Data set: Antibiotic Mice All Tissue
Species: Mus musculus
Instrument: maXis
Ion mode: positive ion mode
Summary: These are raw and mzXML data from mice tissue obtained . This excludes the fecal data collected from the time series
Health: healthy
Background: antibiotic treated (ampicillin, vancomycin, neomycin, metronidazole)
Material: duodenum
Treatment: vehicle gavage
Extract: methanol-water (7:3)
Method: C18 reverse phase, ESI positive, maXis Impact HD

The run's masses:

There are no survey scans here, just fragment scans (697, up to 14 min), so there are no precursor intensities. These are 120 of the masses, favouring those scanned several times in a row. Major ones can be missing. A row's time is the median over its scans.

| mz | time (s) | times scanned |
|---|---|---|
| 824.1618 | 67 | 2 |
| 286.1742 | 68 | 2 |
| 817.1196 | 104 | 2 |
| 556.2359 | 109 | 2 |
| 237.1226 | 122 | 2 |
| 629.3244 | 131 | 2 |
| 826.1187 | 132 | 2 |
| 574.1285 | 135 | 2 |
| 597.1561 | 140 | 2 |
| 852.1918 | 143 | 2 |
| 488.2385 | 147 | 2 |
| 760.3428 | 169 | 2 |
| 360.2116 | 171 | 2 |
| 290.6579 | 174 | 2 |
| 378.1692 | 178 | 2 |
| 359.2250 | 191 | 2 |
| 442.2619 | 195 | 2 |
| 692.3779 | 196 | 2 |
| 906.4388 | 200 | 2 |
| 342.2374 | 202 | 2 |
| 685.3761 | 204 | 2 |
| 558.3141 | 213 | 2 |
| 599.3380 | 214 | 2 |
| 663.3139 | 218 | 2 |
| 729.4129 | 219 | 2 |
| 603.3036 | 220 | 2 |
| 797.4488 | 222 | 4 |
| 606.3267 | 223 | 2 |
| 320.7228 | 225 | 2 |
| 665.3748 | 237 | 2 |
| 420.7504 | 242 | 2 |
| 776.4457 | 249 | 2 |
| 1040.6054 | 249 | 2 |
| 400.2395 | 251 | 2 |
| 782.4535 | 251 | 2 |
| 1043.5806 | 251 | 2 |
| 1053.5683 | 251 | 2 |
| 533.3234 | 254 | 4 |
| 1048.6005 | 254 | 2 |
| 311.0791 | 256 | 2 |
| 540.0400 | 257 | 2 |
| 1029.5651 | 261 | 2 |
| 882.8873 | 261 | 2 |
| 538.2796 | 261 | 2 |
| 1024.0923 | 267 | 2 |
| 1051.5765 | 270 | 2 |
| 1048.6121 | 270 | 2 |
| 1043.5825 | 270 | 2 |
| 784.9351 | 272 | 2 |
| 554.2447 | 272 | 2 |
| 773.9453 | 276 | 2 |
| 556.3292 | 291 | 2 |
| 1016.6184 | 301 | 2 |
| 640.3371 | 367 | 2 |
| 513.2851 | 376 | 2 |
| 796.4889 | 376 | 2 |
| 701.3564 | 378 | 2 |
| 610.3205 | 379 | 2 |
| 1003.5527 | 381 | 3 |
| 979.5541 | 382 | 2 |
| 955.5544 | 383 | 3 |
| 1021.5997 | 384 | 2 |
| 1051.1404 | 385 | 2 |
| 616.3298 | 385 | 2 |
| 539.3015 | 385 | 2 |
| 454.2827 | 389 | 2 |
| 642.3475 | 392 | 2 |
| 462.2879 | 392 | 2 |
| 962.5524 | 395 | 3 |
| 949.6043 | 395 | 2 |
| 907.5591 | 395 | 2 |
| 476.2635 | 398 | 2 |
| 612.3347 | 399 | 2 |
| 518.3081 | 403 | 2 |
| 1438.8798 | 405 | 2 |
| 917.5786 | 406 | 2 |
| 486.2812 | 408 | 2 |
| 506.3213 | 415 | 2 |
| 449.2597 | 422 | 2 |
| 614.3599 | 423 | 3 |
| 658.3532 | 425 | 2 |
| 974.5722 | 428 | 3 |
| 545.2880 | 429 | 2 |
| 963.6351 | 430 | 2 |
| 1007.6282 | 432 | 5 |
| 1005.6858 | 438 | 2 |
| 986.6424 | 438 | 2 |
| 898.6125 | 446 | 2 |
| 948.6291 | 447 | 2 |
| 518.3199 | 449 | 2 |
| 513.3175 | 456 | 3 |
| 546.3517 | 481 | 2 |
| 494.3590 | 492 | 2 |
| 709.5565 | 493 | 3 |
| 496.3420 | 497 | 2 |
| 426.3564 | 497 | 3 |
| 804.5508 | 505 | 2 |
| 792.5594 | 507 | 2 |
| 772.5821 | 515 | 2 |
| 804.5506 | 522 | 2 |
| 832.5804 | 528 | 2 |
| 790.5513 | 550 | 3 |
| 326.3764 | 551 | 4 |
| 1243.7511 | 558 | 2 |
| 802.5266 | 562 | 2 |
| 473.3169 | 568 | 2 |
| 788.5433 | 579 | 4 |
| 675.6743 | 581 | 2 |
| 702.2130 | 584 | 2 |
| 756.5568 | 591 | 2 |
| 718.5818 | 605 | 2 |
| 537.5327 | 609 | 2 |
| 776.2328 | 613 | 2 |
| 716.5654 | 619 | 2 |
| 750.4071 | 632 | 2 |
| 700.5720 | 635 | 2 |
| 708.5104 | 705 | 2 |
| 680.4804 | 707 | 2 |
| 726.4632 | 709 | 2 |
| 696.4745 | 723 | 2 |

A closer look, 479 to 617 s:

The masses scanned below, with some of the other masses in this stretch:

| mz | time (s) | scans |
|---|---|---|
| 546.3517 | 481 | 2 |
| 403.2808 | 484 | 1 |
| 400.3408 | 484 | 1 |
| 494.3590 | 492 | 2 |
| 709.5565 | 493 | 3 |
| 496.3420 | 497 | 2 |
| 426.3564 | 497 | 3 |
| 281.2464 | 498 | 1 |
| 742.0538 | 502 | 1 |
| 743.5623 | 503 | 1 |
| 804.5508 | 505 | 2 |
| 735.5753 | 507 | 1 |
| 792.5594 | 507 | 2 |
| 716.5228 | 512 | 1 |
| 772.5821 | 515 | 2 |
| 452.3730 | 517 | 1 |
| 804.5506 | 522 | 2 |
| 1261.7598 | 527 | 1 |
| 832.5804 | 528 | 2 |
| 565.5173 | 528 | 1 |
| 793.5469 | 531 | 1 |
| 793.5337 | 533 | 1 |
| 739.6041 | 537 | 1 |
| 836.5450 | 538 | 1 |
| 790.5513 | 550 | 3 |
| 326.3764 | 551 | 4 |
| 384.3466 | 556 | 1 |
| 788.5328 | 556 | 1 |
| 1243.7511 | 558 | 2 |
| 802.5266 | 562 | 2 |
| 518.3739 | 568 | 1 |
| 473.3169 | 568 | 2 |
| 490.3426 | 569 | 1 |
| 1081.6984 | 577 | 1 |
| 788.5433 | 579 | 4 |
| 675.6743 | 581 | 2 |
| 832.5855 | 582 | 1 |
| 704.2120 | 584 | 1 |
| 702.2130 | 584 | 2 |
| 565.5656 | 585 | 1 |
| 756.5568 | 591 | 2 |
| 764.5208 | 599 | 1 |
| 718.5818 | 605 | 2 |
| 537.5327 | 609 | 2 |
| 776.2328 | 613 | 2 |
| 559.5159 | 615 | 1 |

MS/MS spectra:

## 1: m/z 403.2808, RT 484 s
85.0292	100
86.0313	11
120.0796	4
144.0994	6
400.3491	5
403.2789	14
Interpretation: Ion formula C23H40NaO4+; adduct and structure open. Another ion of the same compound would help confirm this. (p = 0.94).
Peak formulas, by exact mass:
85.0292 C4H5O2+
403.2789 C23H40NaO4+ precursor

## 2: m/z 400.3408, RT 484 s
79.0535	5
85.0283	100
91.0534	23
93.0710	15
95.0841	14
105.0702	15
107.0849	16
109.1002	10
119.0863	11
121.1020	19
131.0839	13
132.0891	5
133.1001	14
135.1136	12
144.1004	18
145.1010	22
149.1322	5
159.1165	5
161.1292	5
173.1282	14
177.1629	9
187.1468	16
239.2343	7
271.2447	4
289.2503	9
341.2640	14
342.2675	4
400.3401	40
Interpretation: Level 3: CAR 16:0 | C23H45NO4 | [M+H]+.
Peak formulas, by exact mass:
79.0535 C6H7+
85.0283 C4H5O2+
91.0534 C7H7+
95.0841 C7H11+
105.0702 C8H9+
107.0849 C8H11+
109.1002 C8H13+
119.0863 C9H11+
131.0839 C10H11+
133.1001 C10H13+
144.1004 C7H14NO2+
145.1010 C11H13+
149.1322 C11H17+
159.1165 C12H15+
177.1629 C13H21+
187.1468 C14H19+
239.2343 C16H31O+
289.2503 C20H33O+
400.3401 C23H46NO4+ precursor

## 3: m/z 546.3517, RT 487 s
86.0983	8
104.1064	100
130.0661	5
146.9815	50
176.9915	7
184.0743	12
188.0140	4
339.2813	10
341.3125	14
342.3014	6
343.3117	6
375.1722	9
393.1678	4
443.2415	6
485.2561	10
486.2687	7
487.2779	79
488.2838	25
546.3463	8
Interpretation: C26H54NO7P, [M+Na]+: LPC 18:0 or an isomer (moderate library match). Compound class: lysophosphatidylcholine.
Peak formulas, by exact mass:
104.1064 C5H14NO+
146.9815 C2H5NaO4P+
342.3014 C20H40NO3+
487.2779 C23H45NaO7P+ (loss of C3H9N)
546.3463 C26H54NNaO7P+ precursor

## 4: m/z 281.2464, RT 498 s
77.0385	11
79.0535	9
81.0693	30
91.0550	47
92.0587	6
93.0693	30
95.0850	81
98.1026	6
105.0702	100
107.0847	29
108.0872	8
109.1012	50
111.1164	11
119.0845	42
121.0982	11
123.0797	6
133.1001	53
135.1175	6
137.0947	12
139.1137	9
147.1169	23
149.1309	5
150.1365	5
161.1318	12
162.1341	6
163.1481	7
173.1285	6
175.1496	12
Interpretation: Tentatively the lipid FA 18:2 (C18H32O2, [M+H]+). A better scan would help confirm this. (p = 0.53).
Peak formulas, by exact mass:
77.0385 C6H5+
79.0535 C6H7+
81.0693 C6H9+
91.0550 C7H7+
93.0693 C7H9+
95.0850 C7H11+
105.0702 C8H9+
107.0847 C8H11+
109.1012 C8H13+
111.1164 C8H15+
119.0845 C9H11+
123.0797 C8H11O+
133.1001 C10H13+
135.1175 C10H15+
137.0947 C9H13O+
147.1169 C11H15+
149.1309 C11H17+
163.1481 C12H19+

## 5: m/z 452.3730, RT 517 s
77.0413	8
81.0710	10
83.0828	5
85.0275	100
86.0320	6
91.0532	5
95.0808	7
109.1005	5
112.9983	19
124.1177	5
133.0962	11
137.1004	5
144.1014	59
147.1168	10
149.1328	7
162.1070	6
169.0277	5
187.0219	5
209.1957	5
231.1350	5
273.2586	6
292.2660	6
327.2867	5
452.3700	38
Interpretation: Ion formula C27H50NO4+; adduct and structure open. A better scan would help confirm this. (p = 0.95).
Peak formulas, by exact mass:
85.0275 C4H5O2+
91.0532 C7H7+
109.1005 C8H13+
144.1014 C7H14NO2+
147.1168 C11H15+
149.1328 C11H17+
273.2586 C20H33+
327.2867 C20H39O3+
452.3700 C27H50NO4+ precursor

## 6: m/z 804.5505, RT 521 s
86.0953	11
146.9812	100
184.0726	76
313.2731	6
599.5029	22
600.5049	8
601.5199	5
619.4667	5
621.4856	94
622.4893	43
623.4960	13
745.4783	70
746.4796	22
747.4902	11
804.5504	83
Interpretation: Tentatively the lipid PC 36:4 (C44H80NO8P, [M+Na]+). (p = 0.61).
Peak formulas, by exact mass:
86.0953 C5H12N+
146.9812 C2H5NaO4P+
313.2731 C19H37O3+
745.4783 C41H71NaO8P+ (loss of C3H9N)
747.4902 C41H73NaO8P+ (loss of C3H7N)

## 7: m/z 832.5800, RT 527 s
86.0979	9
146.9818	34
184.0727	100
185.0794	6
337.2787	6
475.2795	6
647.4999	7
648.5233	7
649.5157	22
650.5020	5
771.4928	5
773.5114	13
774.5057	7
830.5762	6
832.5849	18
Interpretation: Likely formula C48H82NO8P ([M+H]+, ion C48H83NO8P+). (p = 0.89). Likely class: Glycerophospholipids.
Peak formulas, by exact mass:
184.0727 C5H15NO4P+
185.0794 C9H13O4+
475.2795 C24H44O7P+
773.5114 C45H74O8P+ (loss of C3H9N)
774.5057 C44H73NO8P+ (loss of C4H10)
832.5849 C48H83NO8P+ precursor

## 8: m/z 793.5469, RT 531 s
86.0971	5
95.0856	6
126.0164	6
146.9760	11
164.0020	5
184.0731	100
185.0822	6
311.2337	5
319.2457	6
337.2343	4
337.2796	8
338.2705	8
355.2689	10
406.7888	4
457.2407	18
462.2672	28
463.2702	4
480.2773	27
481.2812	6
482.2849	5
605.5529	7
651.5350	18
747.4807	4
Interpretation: Best ion formula, uncertain: C44H78N2O8P+. (p = 0.61).
Peak formulas, by exact mass:
86.0971 C5H12N+
95.0856 C7H11+
184.0731 C5H15NO4P+
319.2457 C17H35O5+
355.2689 C16H40N2O4P+
482.2849 C22H45NO8P+

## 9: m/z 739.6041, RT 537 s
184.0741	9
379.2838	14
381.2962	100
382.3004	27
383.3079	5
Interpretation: Best ion formula, uncertain: C42H84NaO8+. A better scan would help confirm this. (p = 0.86).
Peak formulas, by exact mass:
379.2838 C23H39O4+

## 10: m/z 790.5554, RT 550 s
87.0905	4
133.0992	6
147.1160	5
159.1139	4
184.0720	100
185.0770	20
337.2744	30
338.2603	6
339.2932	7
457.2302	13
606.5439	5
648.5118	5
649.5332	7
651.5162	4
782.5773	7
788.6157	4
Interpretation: Best ion formula, uncertain: C42H81NO10P+. (p = 0.70). Likely class: Glycerophospholipids.
Peak formulas, by exact mass:
147.1160 C11H15+
184.0720 C5H15NO4P+
606.5439 C38H72NO4+
648.5118 C39H71NO4P+
651.5162 C39H71O7+

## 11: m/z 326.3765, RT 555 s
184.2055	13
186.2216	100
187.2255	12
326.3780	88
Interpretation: [M]+ of C22H48N: Didecyl-dimethylammonium, CCCCCCCCCC[N+](C)(C)CCCCCCCCCC, or an isomer much like it. (p = 0.96). Likely class: Organonitrogen compounds.
Peak formulas, by exact mass:
184.2055 C12H26N+
186.2216 C12H28N+
326.3780 C22H48N+ precursor

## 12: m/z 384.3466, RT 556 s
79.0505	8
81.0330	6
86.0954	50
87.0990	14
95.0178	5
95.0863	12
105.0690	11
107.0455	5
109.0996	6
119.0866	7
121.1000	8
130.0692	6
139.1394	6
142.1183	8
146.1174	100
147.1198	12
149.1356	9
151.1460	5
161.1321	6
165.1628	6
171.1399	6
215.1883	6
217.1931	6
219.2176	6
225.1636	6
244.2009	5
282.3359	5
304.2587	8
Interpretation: Likely formula C23H45NO3 ([M+H]+, ion C23H46NO3+). (p = 0.91).
Peak formulas, by exact mass:
81.0330 C5H5O+
86.0954 C5H12N+
95.0863 C7H11+
105.0690 C8H9+
109.0996 C8H13+
121.1000 C9H13+
146.1174 C7H16NO2+
161.1321 C12H17+
165.1628 C12H21+

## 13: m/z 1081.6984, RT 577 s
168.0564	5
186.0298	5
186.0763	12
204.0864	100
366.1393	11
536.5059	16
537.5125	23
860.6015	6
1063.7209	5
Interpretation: Tentatively GA2 t18:0/16:1, CCCCCCCCCC=CCCCCC(=O)NC(COC1OC(CO)C(OC2OC(CO)C(OC3OC(CO)C(O)C(O)C3NC(C)=O)C(O)C2O)C(O)C1O)C(O)C(O)CCCCCCCCCCCCCC or a related isomer (C54H100N2O19, [M+H]+). (p = 0.51). Likely class: Sphingolipids.
Peak formulas, by exact mass:
186.0763 C8H12NO4+
204.0864 C8H14NO5+
366.1393 C14H24NO10+
860.6015 C46H86NO13+

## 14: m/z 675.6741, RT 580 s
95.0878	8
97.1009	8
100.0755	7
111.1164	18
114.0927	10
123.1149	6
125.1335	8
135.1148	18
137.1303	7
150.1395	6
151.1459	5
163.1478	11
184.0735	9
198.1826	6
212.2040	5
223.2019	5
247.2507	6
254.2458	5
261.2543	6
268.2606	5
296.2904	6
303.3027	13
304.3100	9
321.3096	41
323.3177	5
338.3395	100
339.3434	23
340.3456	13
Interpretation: Best ion formula, uncertain: C44H87N2O2+. A better scan would help confirm this. (p = 0.83).
Peak formulas, by exact mass:
97.1009 C7H13+
100.0755 C5H10NO+
111.1164 C8H15+
163.1478 C12H19+
254.2458 C16H32NO+
261.2543 C14H33N2O2+
268.2606 C17H34NO+
303.3027 C22H39+
338.3395 C22H44NO+

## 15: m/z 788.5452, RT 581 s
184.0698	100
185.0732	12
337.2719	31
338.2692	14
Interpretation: Ion formula C42H79NO10P+; adduct and structure open.

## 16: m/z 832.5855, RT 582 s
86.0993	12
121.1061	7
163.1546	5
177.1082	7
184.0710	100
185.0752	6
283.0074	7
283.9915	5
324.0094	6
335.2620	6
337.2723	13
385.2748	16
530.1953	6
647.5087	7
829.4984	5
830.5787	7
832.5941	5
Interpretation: [M+H]+ of PC 40:7, C48H82NO8P (rule-based lipid annotation).
Peak formulas, by exact mass:
337.2723 C21H37O3+

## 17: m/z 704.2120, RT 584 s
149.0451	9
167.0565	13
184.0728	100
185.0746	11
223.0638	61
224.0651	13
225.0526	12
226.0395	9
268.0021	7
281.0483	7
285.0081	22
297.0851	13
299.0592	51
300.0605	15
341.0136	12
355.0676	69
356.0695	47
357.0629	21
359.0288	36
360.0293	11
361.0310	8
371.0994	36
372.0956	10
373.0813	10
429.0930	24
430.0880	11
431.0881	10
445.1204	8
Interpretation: Likely siloxane background ion. (p = 0.95)

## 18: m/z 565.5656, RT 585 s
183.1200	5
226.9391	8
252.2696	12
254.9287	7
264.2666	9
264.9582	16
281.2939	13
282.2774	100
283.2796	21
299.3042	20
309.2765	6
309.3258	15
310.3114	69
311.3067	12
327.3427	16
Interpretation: [M+H]+ of C36H72N2O2; probably N-[2-(hexadecanoylamino)ethyl]octadecanamide, CCCCCCCCCCCCCCCCCC(=O)NCCNC(=O)CCCCCCCCCCCCCCC or a near isomer. (p = 0.71).
Peak formulas, by exact mass:
264.2666 C18H34N+
281.2939 C18H37N2+
282.2774 C18H36NO+
299.3042 C18H39N2O+
309.2765 C20H37O2+
309.3258 C20H41N2+
310.3114 C20H40NO+
311.3067 C19H39N2O+

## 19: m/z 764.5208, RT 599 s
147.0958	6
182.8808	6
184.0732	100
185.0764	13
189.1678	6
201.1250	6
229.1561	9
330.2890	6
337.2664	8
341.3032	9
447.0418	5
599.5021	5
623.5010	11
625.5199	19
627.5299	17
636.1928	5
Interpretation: Ion formula C43H75NO8P+; adduct and structure open. (p = 0.99). Likely class: Glycerophospholipids.
Peak formulas, by exact mass:
184.0732 C5H15NO4P+
201.1250 C14H17O+
229.1561 C16H21O+
341.3032 C21H41O3+
599.5021 C39H67O4+
623.5010 C41H67O4+
625.5199 C41H69O4+
627.5299 C41H71O4+

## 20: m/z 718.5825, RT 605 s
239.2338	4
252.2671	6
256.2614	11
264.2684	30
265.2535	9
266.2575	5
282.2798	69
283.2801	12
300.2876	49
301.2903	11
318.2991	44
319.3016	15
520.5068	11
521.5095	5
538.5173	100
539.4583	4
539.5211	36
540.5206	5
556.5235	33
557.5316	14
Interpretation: Likely formula C40H79NO9 ([M+H]+, ion C40H80NO9+). (p = 0.92). Likely class: Fatty Acyls. A better scan would help confirm this.
Peak formulas, by exact mass:
252.2671 C17H34N+
256.2614 C16H34NO+
264.2684 C18H34N+
265.2535 C18H33O+
282.2798 C18H36NO+
300.2876 C18H38NO2+
318.2991 C18H40NO3+
520.5068 C34H66NO2+
521.5095 C38H65+
538.5173 C34H68NO3+
556.5235 C34H70NO4+

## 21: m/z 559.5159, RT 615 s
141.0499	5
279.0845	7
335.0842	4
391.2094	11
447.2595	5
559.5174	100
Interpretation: Best ion formula, uncertain: C34H68N2NaO2+. Another ion of the same compound would help confirm this.

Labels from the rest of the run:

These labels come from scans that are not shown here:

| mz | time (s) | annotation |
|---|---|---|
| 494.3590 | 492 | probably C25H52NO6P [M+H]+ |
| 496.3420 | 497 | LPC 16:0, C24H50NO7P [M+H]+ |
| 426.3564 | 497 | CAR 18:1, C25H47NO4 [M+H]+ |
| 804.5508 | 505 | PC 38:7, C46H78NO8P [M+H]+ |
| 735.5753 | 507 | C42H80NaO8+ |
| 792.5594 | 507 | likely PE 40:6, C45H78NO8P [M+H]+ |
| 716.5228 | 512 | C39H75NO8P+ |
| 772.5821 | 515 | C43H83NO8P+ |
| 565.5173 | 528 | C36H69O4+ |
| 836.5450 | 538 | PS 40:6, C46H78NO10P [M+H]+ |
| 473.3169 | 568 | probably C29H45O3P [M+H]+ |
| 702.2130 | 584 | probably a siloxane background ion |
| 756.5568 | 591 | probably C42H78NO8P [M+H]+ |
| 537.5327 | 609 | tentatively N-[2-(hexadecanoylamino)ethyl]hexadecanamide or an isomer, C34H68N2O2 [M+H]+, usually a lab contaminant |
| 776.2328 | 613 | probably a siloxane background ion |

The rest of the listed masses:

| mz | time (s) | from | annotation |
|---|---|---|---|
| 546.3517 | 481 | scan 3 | tentatively LPC 18:0 or an isomer, C26H54NO7P [M+Na]+ |
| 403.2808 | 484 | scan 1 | probably C23H40NaO4+ |
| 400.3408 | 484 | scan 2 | CAR 16:0, C23H45NO4 [M+H]+ |
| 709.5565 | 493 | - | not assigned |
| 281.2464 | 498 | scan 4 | tentatively FA 18:2, C18H32O2 [M+H]+ |
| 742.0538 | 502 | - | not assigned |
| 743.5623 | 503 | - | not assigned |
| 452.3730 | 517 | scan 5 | probably C27H50NO4+ |
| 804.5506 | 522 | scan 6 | tentatively PC 36:4, C44H80NO8P [M+Na]+ |
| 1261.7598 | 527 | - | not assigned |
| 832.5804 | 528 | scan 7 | probably C48H82NO8P [M+H]+ |
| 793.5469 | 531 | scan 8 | tentatively C44H78N2O8P+ |
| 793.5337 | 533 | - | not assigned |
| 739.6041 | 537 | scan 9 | tentatively C42H84NaO8+ |
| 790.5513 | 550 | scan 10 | tentatively C42H81NO10P+ |
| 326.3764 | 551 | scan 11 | Didecyl-dimethylammonium or an isomer, C22H48N [M]+, usually a lab contaminant |
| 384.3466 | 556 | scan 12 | probably C23H45NO3 [M+H]+ |
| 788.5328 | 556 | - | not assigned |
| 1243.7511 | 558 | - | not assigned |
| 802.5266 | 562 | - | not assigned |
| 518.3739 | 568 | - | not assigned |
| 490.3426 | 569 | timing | probably [M+NH4]+ of the molecule that gives 473.3169 (C29H45O3P) |
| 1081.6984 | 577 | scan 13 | tentatively GA2 t18:0/16:1 or an isomer, C54H100N2O19 [M+H]+ |
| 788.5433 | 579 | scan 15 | probably C42H79NO10P+ |
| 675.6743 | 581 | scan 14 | tentatively C44H87N2O2+ |
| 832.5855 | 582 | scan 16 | PC 40:7, C48H82NO8P [M+H]+ |
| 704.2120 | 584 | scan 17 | probably a siloxane background ion |
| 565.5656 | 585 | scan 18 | likely N-[2-(hexadecanoylamino)ethyl]octadecanamide or an isomer, C36H72N2O2 [M+H]+, usually a lab contaminant |
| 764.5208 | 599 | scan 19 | C43H75NO8P+ |
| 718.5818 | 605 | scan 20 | probably C40H79NO9 [M+H]+ |
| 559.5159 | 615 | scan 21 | tentatively C34H68N2NaO2+ |

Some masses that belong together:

- At 568 s, 2 masses probably come from one molecule, C29H45O3P: 473.3169 [M+H]+ and 490.3426 [M+NH4]+.